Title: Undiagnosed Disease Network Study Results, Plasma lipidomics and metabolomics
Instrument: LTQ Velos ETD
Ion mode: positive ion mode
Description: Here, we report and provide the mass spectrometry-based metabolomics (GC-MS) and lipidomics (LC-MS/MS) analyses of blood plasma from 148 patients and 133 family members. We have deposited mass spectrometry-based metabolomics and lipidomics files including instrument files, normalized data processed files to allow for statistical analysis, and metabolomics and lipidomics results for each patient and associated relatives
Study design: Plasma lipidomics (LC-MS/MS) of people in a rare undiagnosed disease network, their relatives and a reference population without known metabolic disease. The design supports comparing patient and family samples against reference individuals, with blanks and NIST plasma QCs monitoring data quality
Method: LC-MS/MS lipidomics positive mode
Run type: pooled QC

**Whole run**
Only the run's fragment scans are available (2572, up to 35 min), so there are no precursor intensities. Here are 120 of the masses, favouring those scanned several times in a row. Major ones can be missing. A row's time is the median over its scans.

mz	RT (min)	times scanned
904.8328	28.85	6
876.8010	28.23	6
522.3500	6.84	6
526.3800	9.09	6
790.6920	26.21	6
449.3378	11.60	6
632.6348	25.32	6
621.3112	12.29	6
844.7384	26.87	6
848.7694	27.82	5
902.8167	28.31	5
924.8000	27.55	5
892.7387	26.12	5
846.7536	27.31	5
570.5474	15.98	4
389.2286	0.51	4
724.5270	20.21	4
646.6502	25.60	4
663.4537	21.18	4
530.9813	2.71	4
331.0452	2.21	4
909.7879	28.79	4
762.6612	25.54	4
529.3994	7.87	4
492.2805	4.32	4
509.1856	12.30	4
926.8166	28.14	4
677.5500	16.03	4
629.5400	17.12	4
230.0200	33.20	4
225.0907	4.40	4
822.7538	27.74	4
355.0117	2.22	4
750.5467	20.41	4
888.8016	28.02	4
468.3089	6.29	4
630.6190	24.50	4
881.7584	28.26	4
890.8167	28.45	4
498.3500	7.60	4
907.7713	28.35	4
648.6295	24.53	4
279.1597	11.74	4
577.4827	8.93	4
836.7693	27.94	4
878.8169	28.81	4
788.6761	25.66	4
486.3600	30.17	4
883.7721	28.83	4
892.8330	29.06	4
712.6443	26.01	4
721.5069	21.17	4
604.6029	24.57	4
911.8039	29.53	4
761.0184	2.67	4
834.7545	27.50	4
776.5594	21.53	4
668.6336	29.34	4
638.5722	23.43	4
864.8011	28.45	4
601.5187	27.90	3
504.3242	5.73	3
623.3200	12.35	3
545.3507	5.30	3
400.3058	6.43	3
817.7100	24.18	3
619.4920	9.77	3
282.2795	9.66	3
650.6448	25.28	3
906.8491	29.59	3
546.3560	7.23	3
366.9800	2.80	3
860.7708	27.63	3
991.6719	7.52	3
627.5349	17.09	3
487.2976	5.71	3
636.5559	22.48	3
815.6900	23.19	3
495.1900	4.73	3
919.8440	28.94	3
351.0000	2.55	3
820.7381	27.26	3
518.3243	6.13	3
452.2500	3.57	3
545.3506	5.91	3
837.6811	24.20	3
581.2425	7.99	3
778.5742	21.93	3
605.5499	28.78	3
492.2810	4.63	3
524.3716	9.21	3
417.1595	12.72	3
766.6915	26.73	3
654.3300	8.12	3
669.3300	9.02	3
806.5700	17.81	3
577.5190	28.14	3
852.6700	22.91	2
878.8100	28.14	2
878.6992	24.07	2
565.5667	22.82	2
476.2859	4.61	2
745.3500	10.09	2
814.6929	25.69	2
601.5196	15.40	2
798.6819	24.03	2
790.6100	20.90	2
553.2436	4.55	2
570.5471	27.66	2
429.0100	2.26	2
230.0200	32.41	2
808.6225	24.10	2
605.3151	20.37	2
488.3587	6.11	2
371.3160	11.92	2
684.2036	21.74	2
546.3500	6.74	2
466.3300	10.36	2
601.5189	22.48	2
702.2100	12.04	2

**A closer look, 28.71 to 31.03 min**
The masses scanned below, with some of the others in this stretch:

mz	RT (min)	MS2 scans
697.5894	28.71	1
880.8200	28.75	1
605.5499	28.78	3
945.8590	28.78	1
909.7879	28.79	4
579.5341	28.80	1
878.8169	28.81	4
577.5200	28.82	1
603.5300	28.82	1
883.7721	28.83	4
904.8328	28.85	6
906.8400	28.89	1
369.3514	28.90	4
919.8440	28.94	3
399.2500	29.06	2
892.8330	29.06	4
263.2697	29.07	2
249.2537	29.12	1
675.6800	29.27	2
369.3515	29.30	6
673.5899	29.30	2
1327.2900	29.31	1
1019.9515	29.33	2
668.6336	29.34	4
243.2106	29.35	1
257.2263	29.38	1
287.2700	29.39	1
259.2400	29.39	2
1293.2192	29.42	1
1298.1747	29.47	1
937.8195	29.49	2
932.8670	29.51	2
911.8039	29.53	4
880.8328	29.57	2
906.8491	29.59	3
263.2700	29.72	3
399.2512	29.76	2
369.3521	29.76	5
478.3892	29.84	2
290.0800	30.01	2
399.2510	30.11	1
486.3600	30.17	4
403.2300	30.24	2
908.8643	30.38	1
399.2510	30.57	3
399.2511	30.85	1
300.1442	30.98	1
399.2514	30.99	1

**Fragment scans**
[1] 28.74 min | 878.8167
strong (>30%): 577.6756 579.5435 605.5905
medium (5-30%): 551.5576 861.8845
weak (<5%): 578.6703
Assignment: Best ion formula, uncertain: C55H108NO6+.

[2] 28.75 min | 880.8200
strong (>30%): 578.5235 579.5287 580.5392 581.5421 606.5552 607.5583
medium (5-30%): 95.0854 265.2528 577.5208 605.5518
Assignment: Best ion formula, uncertain: C55H108NO6+. What was isolated is the M+2 isotope of that ion.

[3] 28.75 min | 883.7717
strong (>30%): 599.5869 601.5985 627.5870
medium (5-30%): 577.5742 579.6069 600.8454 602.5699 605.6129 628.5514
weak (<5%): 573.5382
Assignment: Composition C55H104NaO6+; not identified further. This scan alone may not settle the call.

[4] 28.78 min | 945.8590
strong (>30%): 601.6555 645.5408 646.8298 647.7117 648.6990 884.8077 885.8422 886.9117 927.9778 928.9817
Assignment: Best ion formula, uncertain: C59H113N2O6+. Another ion of the same compound would help confirm this.

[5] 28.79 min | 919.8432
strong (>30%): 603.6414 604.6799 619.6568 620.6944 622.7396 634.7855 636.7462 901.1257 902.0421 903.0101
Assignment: Best ion formula, uncertain: C57H111N2O6+. Another ion of the same compound would help confirm this.

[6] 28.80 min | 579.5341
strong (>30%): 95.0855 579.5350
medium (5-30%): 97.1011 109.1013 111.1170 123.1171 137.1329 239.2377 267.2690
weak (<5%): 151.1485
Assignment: Best ion formula, uncertain: C37H71O4+.
Peaks: 579.5350: precursor; 267.2690: C18H35O+; 239.2377: C16H31O+; 151.1485: C11H19+; 137.1329: C10H17+; 123.1171: C9H15+; 111.1170: C8H15+; 109.1013: C8H13+; 97.1011: C7H13+; 95.0855: C7H11+

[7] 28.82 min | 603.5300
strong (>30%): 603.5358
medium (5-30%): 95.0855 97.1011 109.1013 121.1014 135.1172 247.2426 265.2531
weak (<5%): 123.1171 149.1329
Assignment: By mass alone: 149.1329 C11H17+, 135.1172 C10H15+, 123.1171 C9H15+, 121.1014 C9H13+, 109.1013 C8H13+, 97.1011 C7H13+, 95.0855 C7H11+.

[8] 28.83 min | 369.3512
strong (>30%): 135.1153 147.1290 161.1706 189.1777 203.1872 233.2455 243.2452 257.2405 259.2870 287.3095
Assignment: Composition C27H45+; not identified further. This scan alone may not settle the call. Much of the strong signal is not assigned to this ion.

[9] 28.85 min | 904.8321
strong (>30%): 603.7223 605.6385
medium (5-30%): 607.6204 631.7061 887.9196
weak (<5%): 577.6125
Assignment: Best ion formula, uncertain: C57H110NO6+. This scan alone may not settle the call.

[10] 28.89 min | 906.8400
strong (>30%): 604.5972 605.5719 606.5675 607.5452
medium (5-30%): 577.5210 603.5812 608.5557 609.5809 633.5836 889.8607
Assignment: Best ion formula, uncertain: C57H110NO6+. What was isolated is the M+2 isotope of that ion.

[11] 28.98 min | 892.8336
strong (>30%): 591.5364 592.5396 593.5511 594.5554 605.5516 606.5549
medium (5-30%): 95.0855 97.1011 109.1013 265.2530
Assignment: [M+NH4]+ of TG 53:1, C56H106O6 (rule-based lipid annotation).
Peaks: 605.5516: C39H73O4+; 593.5511: C38H73O4+; 591.5364: C38H71O4+; 265.2530: C18H33O+; 109.1013: C8H13+; 97.1011: C7H13+; 95.0855: C7H11+

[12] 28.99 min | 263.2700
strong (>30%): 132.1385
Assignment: Best ion formula, uncertain: C14H35N2O2+.
Peaks: 132.1385: C7H18NO+

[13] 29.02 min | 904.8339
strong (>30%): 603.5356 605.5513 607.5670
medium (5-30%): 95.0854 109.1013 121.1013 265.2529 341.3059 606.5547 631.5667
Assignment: Level 3: TG 54:2 | C57H106O6 | [M+NH4]+.
Peaks: 631.5667: C41H75O4+; 607.5670: C39H75O4+; 605.5513: C39H73O4+; 603.5356: C39H71O4+; 341.3059: C21H41O3+; 265.2529: C18H33O+; 121.1013: C9H13+; 109.1013: C8H13+; 95.0854: C7H11+

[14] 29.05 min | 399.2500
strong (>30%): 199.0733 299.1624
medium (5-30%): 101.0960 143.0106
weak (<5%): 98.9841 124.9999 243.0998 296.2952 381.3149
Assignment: Level 2: Tri(butoxyethyl)phosphate | C18H39O7P | [M+H]+ | CCCCOCCOP(=O)(OCCOCCCC)OCCOCCCC Stereochemistry is not determined. Compound class: Organic acids and derivatives > Organic phosphoric acids and derivatives.
Peaks: 299.1624: C12H28O6P+; 243.0998: C8H20O6P+; 199.0733: C6H16O5P+; 143.0106: C2H8O5P+; 124.9999: C2H6O4P+; 101.0960: C6H13O+; 98.9841: H4O4P+

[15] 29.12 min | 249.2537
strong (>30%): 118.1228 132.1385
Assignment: By mass alone: 132.1385 C7H18NO+, 118.1228 C6H16NO+.

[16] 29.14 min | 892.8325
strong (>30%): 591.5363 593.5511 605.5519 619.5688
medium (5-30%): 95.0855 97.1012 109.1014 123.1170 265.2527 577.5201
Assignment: triacylglycerol; TG 53:1; C56H106O6; [M+NH4]+. Sum composition; the individual chains are not resolved.
Peaks: 619.5688: C40H75O4+; 605.5519: C39H73O4+; 593.5511: C38H73O4+; 591.5363: C38H71O4+; 577.5201: C37H69O4+; 265.2527: C18H33O+; 123.1170: C9H15+; 109.1014: C8H13+; 97.1012: C7H13+; 95.0855: C7H11+

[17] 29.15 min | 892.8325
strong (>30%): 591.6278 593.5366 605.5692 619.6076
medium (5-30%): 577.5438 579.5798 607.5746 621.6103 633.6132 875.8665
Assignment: Best ion formula, uncertain: C56H110NO6+. This scan alone may not settle the call.

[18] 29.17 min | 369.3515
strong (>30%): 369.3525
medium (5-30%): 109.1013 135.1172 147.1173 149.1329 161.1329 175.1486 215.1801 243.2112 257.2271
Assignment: Composition C27H45+; not identified further. Likely class: Steroids and steroid derivatives.
Peaks: 369.3525: precursor; 257.2271: C19H29+; 243.2112: C18H27+; 215.1801: C16H23+; 175.1486: C13H19+; 161.1329: C12H17+; 149.1329: C11H17+; 147.1173: C11H15+; 135.1172: C10H15+; 109.1013: C8H13+

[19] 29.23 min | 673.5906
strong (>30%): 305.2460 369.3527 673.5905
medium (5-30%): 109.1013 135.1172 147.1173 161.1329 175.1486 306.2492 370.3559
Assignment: Likely formula C45H78O2 ([M+Na]+, ion C45H78NaO2+). Likely class: Steroids and steroid derivatives.
Peaks: 673.5905: precursor; 369.3527: C27H45+; 305.2460: C18H34NaO2+; 175.1486: C13H19+; 161.1329: C12H17+; 147.1173: C11H15+; 135.1172: C10H15+; 109.1013: C8H13+

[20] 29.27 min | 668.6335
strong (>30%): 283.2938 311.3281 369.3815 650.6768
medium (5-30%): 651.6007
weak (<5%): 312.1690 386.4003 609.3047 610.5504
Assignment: Appears at about the same time as scan 19, and together they fit one molecule, C45H78O2, as [M+Na]+ there and [M+NH4]+ here. That would make the ion C45H82NO2+.

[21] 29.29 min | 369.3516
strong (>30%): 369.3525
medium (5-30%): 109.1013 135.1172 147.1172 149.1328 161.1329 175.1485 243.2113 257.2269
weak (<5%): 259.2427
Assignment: Composition C27H45+; not identified further. Likely class: Steroids and steroid derivatives.
Peaks: 369.3525: precursor; 259.2427: C19H31+; 257.2269: C19H29+; 243.2113: C18H27+; 175.1485: C13H19+; 161.1329: C12H17+; 149.1328: C11H17+; 147.1172: C11H15+; 135.1172: C10H15+; 109.1013: C8H13+

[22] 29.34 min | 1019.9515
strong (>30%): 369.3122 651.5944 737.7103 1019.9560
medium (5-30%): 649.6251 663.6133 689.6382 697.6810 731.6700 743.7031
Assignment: Best ion formula, uncertain: C72H123O2+. This scan alone may not settle the call.

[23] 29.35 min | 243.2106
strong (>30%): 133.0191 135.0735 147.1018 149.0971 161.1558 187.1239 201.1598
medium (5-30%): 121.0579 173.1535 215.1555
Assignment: Composition C18H27+; not identified further. This scan alone may not settle the call. Much of the strong signal is not assigned to this ion.

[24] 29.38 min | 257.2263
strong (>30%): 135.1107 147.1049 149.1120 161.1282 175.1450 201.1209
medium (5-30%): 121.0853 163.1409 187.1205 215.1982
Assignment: No annotation.

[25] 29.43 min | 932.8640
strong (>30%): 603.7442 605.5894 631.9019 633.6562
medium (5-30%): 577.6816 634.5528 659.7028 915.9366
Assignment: Likely formula C59H110O6 ([M+NH4]+, ion C59H114NO6+). Likely class: Glycerolipids.
Peaks: 633.6562: C43H85O2+; 605.5894: C40H77O3+

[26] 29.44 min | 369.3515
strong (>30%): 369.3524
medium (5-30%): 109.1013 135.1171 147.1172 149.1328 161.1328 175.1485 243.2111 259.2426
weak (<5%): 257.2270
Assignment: Composition C27H45+; not identified further. Likely class: Steroids and steroid derivatives.
Peaks: 369.3524: precursor; 259.2426: C19H31+; 257.2270: C19H29+; 243.2111: C18H27+; 175.1485: C13H19+; 161.1328: C12H17+; 149.1328: C11H17+; 147.1172: C11H15+; 135.1171: C10H15+; 109.1013: C8H13+

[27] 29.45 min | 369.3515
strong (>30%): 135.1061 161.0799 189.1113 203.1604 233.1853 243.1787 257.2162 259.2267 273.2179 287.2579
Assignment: Composition C27H45+; not identified further. This scan alone may not settle the call. Much of the strong signal is not assigned to this ion.

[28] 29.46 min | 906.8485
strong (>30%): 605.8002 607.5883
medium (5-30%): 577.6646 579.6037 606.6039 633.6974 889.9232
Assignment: Composition C57H112NO6+; not identified further. This scan alone may not settle the call.

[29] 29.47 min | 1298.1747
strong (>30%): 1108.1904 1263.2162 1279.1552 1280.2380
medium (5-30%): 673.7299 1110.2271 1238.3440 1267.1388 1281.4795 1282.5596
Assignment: Best ion formula, uncertain: C90H153O4+. Another ion of the same compound would help confirm this.

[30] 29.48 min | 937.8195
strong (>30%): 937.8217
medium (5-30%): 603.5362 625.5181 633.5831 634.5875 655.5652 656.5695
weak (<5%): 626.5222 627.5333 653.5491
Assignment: Elutes with scan 25, and the two masses fit one molecule, C59H110O6, as [M+NH4]+ there and [M+Na]+ here. So this ion is probably C59H110NaO6+.
Peaks: 937.8217: precursor; 653.5491: C41H74NaO4+; 633.5831: C41H77O4+; 625.5181: C39H70NaO4+; 603.5362: C39H71O4+

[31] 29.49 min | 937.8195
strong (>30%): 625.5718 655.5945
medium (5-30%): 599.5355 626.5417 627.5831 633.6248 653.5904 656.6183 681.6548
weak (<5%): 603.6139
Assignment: Elutes with scan 25, and the two masses fit one molecule, C59H110O6, as [M+NH4]+ there and [M+Na]+ here. So this ion is probably C59H110NaO6+.

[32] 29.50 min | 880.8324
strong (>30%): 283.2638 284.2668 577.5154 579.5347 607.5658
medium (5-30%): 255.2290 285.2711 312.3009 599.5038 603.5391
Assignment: Level 3: TG 52:0 | C55H106O6 | [M+NH4]+.
Peaks: 607.5658: C39H75O4+; 579.5347: C37H71O4+; 283.2638: C18H35O2+

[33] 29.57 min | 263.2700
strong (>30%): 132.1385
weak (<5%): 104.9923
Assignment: Best ion formula, uncertain: C14H35N2O2+.
Peaks: 132.1385: C7H18NO+

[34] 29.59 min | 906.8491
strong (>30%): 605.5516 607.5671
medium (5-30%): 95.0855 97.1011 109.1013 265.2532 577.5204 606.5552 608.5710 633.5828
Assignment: [M+NH4]+ of TG 54:1, C57H108O6 (rule-based lipid annotation).
Peaks: 633.5828: C41H77O4+; 607.5671: C39H75O4+; 605.5516: C39H73O4+; 577.5204: C37H69O4+; 265.2532: C18H33O+; 109.1013: C8H13+; 97.1011: C7H13+; 95.0855: C7H11+

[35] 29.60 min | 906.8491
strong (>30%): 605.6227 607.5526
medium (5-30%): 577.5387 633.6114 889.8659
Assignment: Composition C57H112NO6+; not identified further. Likely class: Glycerolipids.
Peaks: 605.6227: C41H81O2+

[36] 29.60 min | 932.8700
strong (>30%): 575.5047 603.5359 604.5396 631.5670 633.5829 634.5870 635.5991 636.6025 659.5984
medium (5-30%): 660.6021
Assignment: Best ion formula, uncertain: C59H114NO6+.
Peaks: 659.5984: C43H79O4+; 635.5991: C41H79O4+; 633.5829: C41H77O4+; 631.5670: C41H75O4+; 603.5359: C39H71O4+; 575.5047: C37H67O4+

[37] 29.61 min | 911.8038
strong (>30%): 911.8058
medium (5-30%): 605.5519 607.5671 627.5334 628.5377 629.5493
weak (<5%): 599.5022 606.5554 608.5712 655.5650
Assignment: Comes out with scan 34, and the two masses fit one molecule, C57H108O6, as [M+NH4]+ there and [M+Na]+ here. The ion is then C57H108NaO6+.
Peaks: 911.8058: precursor; 655.5650: C41H76NaO4+; 627.5334: C39H72NaO4+; 607.5671: C39H75O4+; 605.5519: C39H73O4+; 599.5022: C37H68NaO4+

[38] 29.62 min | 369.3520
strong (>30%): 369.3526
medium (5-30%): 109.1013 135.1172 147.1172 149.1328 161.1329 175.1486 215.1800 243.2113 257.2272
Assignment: Composition C27H45+; not identified further. Likely class: Steroids and steroid derivatives.
Peaks: 369.3526: precursor; 257.2272: C19H29+; 243.2113: C18H27+; 215.1800: C16H23+; 175.1486: C13H19+; 161.1329: C12H17+; 149.1328: C11H17+; 147.1172: C11H15+; 135.1172: C10H15+; 109.1013: C8H13+

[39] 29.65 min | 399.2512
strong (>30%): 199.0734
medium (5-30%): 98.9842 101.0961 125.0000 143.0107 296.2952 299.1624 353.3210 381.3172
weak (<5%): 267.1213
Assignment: [M+H]+ of C18H39O7P. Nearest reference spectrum Tri(butoxyethyl)phosphate, CCCCOCCOP(=O)(OCCOCCCC)OCCOCCCC; the fit is partial, so an isomer is as likely. (Organic acids and derivatives / Organic phosphoric acids and derivatives).
Peaks: 299.1624: C12H28O6P+; 199.0734: C6H16O5P+; 143.0107: C2H8O5P+; 125.0000: C2H6O4P+

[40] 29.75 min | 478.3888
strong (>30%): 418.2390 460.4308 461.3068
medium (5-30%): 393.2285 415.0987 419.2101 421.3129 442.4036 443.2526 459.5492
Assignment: Best ion formula, uncertain: C29H52NO4+.

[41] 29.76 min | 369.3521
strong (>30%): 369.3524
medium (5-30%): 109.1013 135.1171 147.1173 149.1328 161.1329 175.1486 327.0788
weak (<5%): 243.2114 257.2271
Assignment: Composition C27H45+; not identified further. Likely class: Steroids and steroid derivatives.
Peaks: 369.3524: precursor; 257.2271: C19H29+; 243.2114: C18H27+; 175.1486: C13H19+; 161.1329: C12H17+; 149.1328: C11H17+; 147.1173: C11H15+; 135.1171: C10H15+; 109.1013: C8H13+

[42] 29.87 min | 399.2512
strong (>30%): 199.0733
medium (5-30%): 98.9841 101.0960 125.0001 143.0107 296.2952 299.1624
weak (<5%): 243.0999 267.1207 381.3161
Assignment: Tentative: Tri(butoxyethyl)phosphate (C18H39O7P, [M+H]+), CCCCOCCOP(=O)(OCCOCCCC)OCCOCCCC, or a close isomer. Belongs to Organic acids and derivatives > Organic phosphoric acids and derivatives.
Peaks: 299.1624: C12H28O6P+; 243.0999: C8H20O6P+; 199.0733: C6H16O5P+; 143.0107: C2H8O5P+; 125.0001: C2H6O4P+; 101.0960: C6H13O+; 98.9841: H4O4P+

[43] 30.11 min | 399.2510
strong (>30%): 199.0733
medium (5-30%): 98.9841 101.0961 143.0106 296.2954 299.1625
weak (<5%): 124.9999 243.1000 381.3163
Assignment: [M+H]+ of C18H39O7P. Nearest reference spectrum Tri(butoxyethyl)phosphate, CCCCOCCOP(=O)(OCCOCCCC)OCCOCCCC; the fit is partial, so an isomer is as likely. Belongs to Organic acids and derivatives > Organic phosphoric acids and derivatives.
Peaks: 299.1625: C12H28O6P+; 243.1000: C8H20O6P+; 199.0733: C6H16O5P+; 143.0106: C2H8O5P+; 124.9999: C2H6O4P+; 101.0961: C6H13O+; 98.9841: H4O4P+

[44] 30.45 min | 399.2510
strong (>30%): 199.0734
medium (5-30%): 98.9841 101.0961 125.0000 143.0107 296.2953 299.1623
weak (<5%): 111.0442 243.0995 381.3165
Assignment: Formula C18H39O7P, ion [M+H]+. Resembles Tri(butoxyethyl)phosphate (CCCCOCCOP(=O)(OCCOCCCC)OCCOCCCC) but not peak for peak; possibly an isomer. (Organic acids and derivatives > Organic phosphoric acids and derivatives).
Peaks: 299.1623: C12H28O6P+; 243.0995: C8H20O6P+; 199.0734: C6H16O5P+; 143.0107: C2H8O5P+; 125.0000: C2H6O4P+

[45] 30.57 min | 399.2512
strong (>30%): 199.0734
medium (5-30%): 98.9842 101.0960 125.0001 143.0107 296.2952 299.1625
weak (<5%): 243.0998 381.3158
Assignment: Tentative: Tri(butoxyethyl)phosphate (C18H39O7P, [M+H]+), CCCCOCCOP(=O)(OCCOCCCC)OCCOCCCC, or a close isomer. Compound class: Organic phosphoric acids and derivatives.
Peaks: 299.1625: C12H28O6P+; 243.0998: C8H20O6P+; 199.0734: C6H16O5P+; 143.0107: C2H8O5P+; 125.0001: C2H6O4P+; 101.0960: C6H13O+; 98.9842: H4O4P+

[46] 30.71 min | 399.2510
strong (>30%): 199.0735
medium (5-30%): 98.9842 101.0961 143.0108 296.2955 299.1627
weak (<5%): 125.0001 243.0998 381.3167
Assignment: C18H39O7P, [M+H]+: Tri(butoxyethyl)phosphate or an isomer (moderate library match). CCCCOCCOP(=O)(OCCOCCCC)OCCOCCCC. Belongs to Organic acids and derivatives / Organic phosphoric acids and derivatives.
Peaks: 299.1627: C12H28O6P+; 243.0998: C8H20O6P+; 199.0735: C6H16O5P+; 143.0108: C2H8O5P+; 125.0001: C2H6O4P+; 101.0961: C6H13O+; 98.9842: H4O4P+

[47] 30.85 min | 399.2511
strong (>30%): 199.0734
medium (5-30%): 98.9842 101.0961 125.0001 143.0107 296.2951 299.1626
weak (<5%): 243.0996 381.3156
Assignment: Tentative: Tri(butoxyethyl)phosphate (C18H39O7P, [M+H]+), CCCCOCCOP(=O)(OCCOCCCC)OCCOCCCC, or a close isomer. (Organic acids and derivatives / Organic phosphoric acids and derivatives).
Peaks: 299.1626: C12H28O6P+; 243.0996: C8H20O6P+; 199.0734: C6H16O5P+; 143.0107: C2H8O5P+; 125.0001: C2H6O4P+; 101.0961: C6H13O+; 98.9842: H4O4P+

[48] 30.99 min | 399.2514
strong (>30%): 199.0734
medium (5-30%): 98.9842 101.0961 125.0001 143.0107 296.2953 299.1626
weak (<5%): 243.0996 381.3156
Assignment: C18H39O7P, [M+H]+: Tri(butoxyethyl)phosphate or an isomer (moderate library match). CCCCOCCOP(=O)(OCCOCCCC)OCCOCCCC. Compound class: Organic acids and derivatives > Organic phosphoric acids and derivatives.
Peaks: 299.1626: C12H28O6P+; 243.0996: C8H20O6P+; 199.0734: C6H16O5P+; 143.0107: C2H8O5P+; 125.0001: C2H6O4P+; 101.0961: C6H13O+; 98.9842: H4O4P+

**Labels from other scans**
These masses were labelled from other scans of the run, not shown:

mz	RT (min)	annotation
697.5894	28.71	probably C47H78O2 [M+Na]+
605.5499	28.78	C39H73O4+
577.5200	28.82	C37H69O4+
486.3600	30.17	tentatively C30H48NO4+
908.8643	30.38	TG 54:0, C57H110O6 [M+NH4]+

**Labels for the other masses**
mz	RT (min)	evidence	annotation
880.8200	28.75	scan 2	perhaps an isotope peak of C55H108NO6+
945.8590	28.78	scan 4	tentatively C59H113N2O6+
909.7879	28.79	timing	probably [M+Na]+ of the molecule that gives 904.8328 (TG 54:2)
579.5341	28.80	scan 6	tentatively C37H71O4+
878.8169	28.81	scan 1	tentatively C55H108NO6+
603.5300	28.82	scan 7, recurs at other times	no label (perhaps background, or a peak's tail)
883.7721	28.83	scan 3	probably C55H104NaO6+
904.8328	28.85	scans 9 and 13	TG 54:2, C57H106O6 [M+NH4]+
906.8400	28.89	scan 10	perhaps an isotope peak of C57H110NO6+
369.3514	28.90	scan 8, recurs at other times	probably C27H45+ (the spectrum may be mixed) (perhaps background, or a peak's tail)
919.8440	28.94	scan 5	tentatively C57H111N2O6+
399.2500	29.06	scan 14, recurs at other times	putatively Tri(butoxyethyl)phosphate, C18H39O7P [M+H]+, usually a lab contaminant (perhaps background, or a peak's tail)
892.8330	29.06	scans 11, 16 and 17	TG 53:1, C56H106O6 [M+NH4]+
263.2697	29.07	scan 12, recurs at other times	tentatively C14H35N2O2+ (perhaps background, or a peak's tail)
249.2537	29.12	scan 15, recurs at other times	no label (perhaps background, or a peak's tail)
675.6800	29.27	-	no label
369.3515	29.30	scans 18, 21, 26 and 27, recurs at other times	C27H45+ (perhaps background, or a peak's tail)
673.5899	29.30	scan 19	probably C45H78O2 [M+Na]+
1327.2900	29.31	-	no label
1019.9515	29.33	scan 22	tentatively C72H123O2+
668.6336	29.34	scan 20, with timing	probably [M+NH4]+ of the molecule that gives 673.5899 (C45H78O2)
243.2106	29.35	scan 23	probably C18H27+ (the spectrum may be mixed)
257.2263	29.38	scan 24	no label
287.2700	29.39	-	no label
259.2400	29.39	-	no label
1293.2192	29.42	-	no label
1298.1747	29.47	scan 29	tentatively C90H153O4+
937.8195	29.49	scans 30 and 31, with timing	probably [M+Na]+ of the molecule that gives 932.8670 (C59H110O6)
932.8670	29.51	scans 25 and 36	probably C59H110O6 [M+NH4]+
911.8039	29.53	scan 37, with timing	probably [M+Na]+ of the molecule that gives 906.8491 (TG 54:1)
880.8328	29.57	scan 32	TG 52:0, C55H106O6 [M+NH4]+
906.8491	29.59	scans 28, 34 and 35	TG 54:1, C57H108O6 [M+NH4]+
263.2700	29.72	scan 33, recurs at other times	tentatively C14H35N2O2+ (perhaps background, or a peak's tail)
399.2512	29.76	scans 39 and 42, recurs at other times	tentatively Tri(butoxyethyl)phosphate or an isomer, C18H39O7P [M+H]+, usually a lab contaminant (perhaps background, or a peak's tail)
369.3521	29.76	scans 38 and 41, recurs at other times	C27H45+ (perhaps background, or a peak's tail)
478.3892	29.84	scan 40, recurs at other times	tentatively C29H52NO4+ (perhaps background, or a peak's tail)
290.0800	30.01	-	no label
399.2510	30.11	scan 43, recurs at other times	tentatively Tri(butoxyethyl)phosphate or an isomer, C18H39O7P [M+H]+, usually a lab contaminant (perhaps background, or a peak's tail)
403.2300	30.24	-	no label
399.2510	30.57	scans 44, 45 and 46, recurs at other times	tentatively Tri(butoxyethyl)phosphate or an isomer, C18H39O7P [M+H]+, usually a lab contaminant (perhaps background, or a peak's tail)
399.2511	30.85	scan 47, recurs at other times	tentatively Tri(butoxyethyl)phosphate or an isomer, C18H39O7P [M+H]+, usually a lab contaminant (perhaps background, or a peak's tail)
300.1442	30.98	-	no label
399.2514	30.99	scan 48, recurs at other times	tentatively Tri(butoxyethyl)phosphate or an isomer, C18H39O7P [M+H]+, usually a lab contaminant (perhaps background, or a peak's tail)

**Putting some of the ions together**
- At 28.85 min, 2 masses probably come from one molecule, TG 54:2 (C57H106O6): 904.8328 [M+NH4]+ and 909.7879 [M+Na]+.
- At 29.30 min, 2 masses probably come from one molecule, C45H78O2: 673.5899 [M+Na]+ and 668.6336 [M+NH4]+.
- At 29.51 min, 2 masses probably come from one molecule, C59H110O6: 932.8670 [M+NH4]+ and 937.8195 [M+Na]+.
- At 29.59 min, 2 masses probably come from one molecule, TG 54:1 (C57H108O6): 906.8491 [M+NH4]+ and 911.8039 [M+Na]+.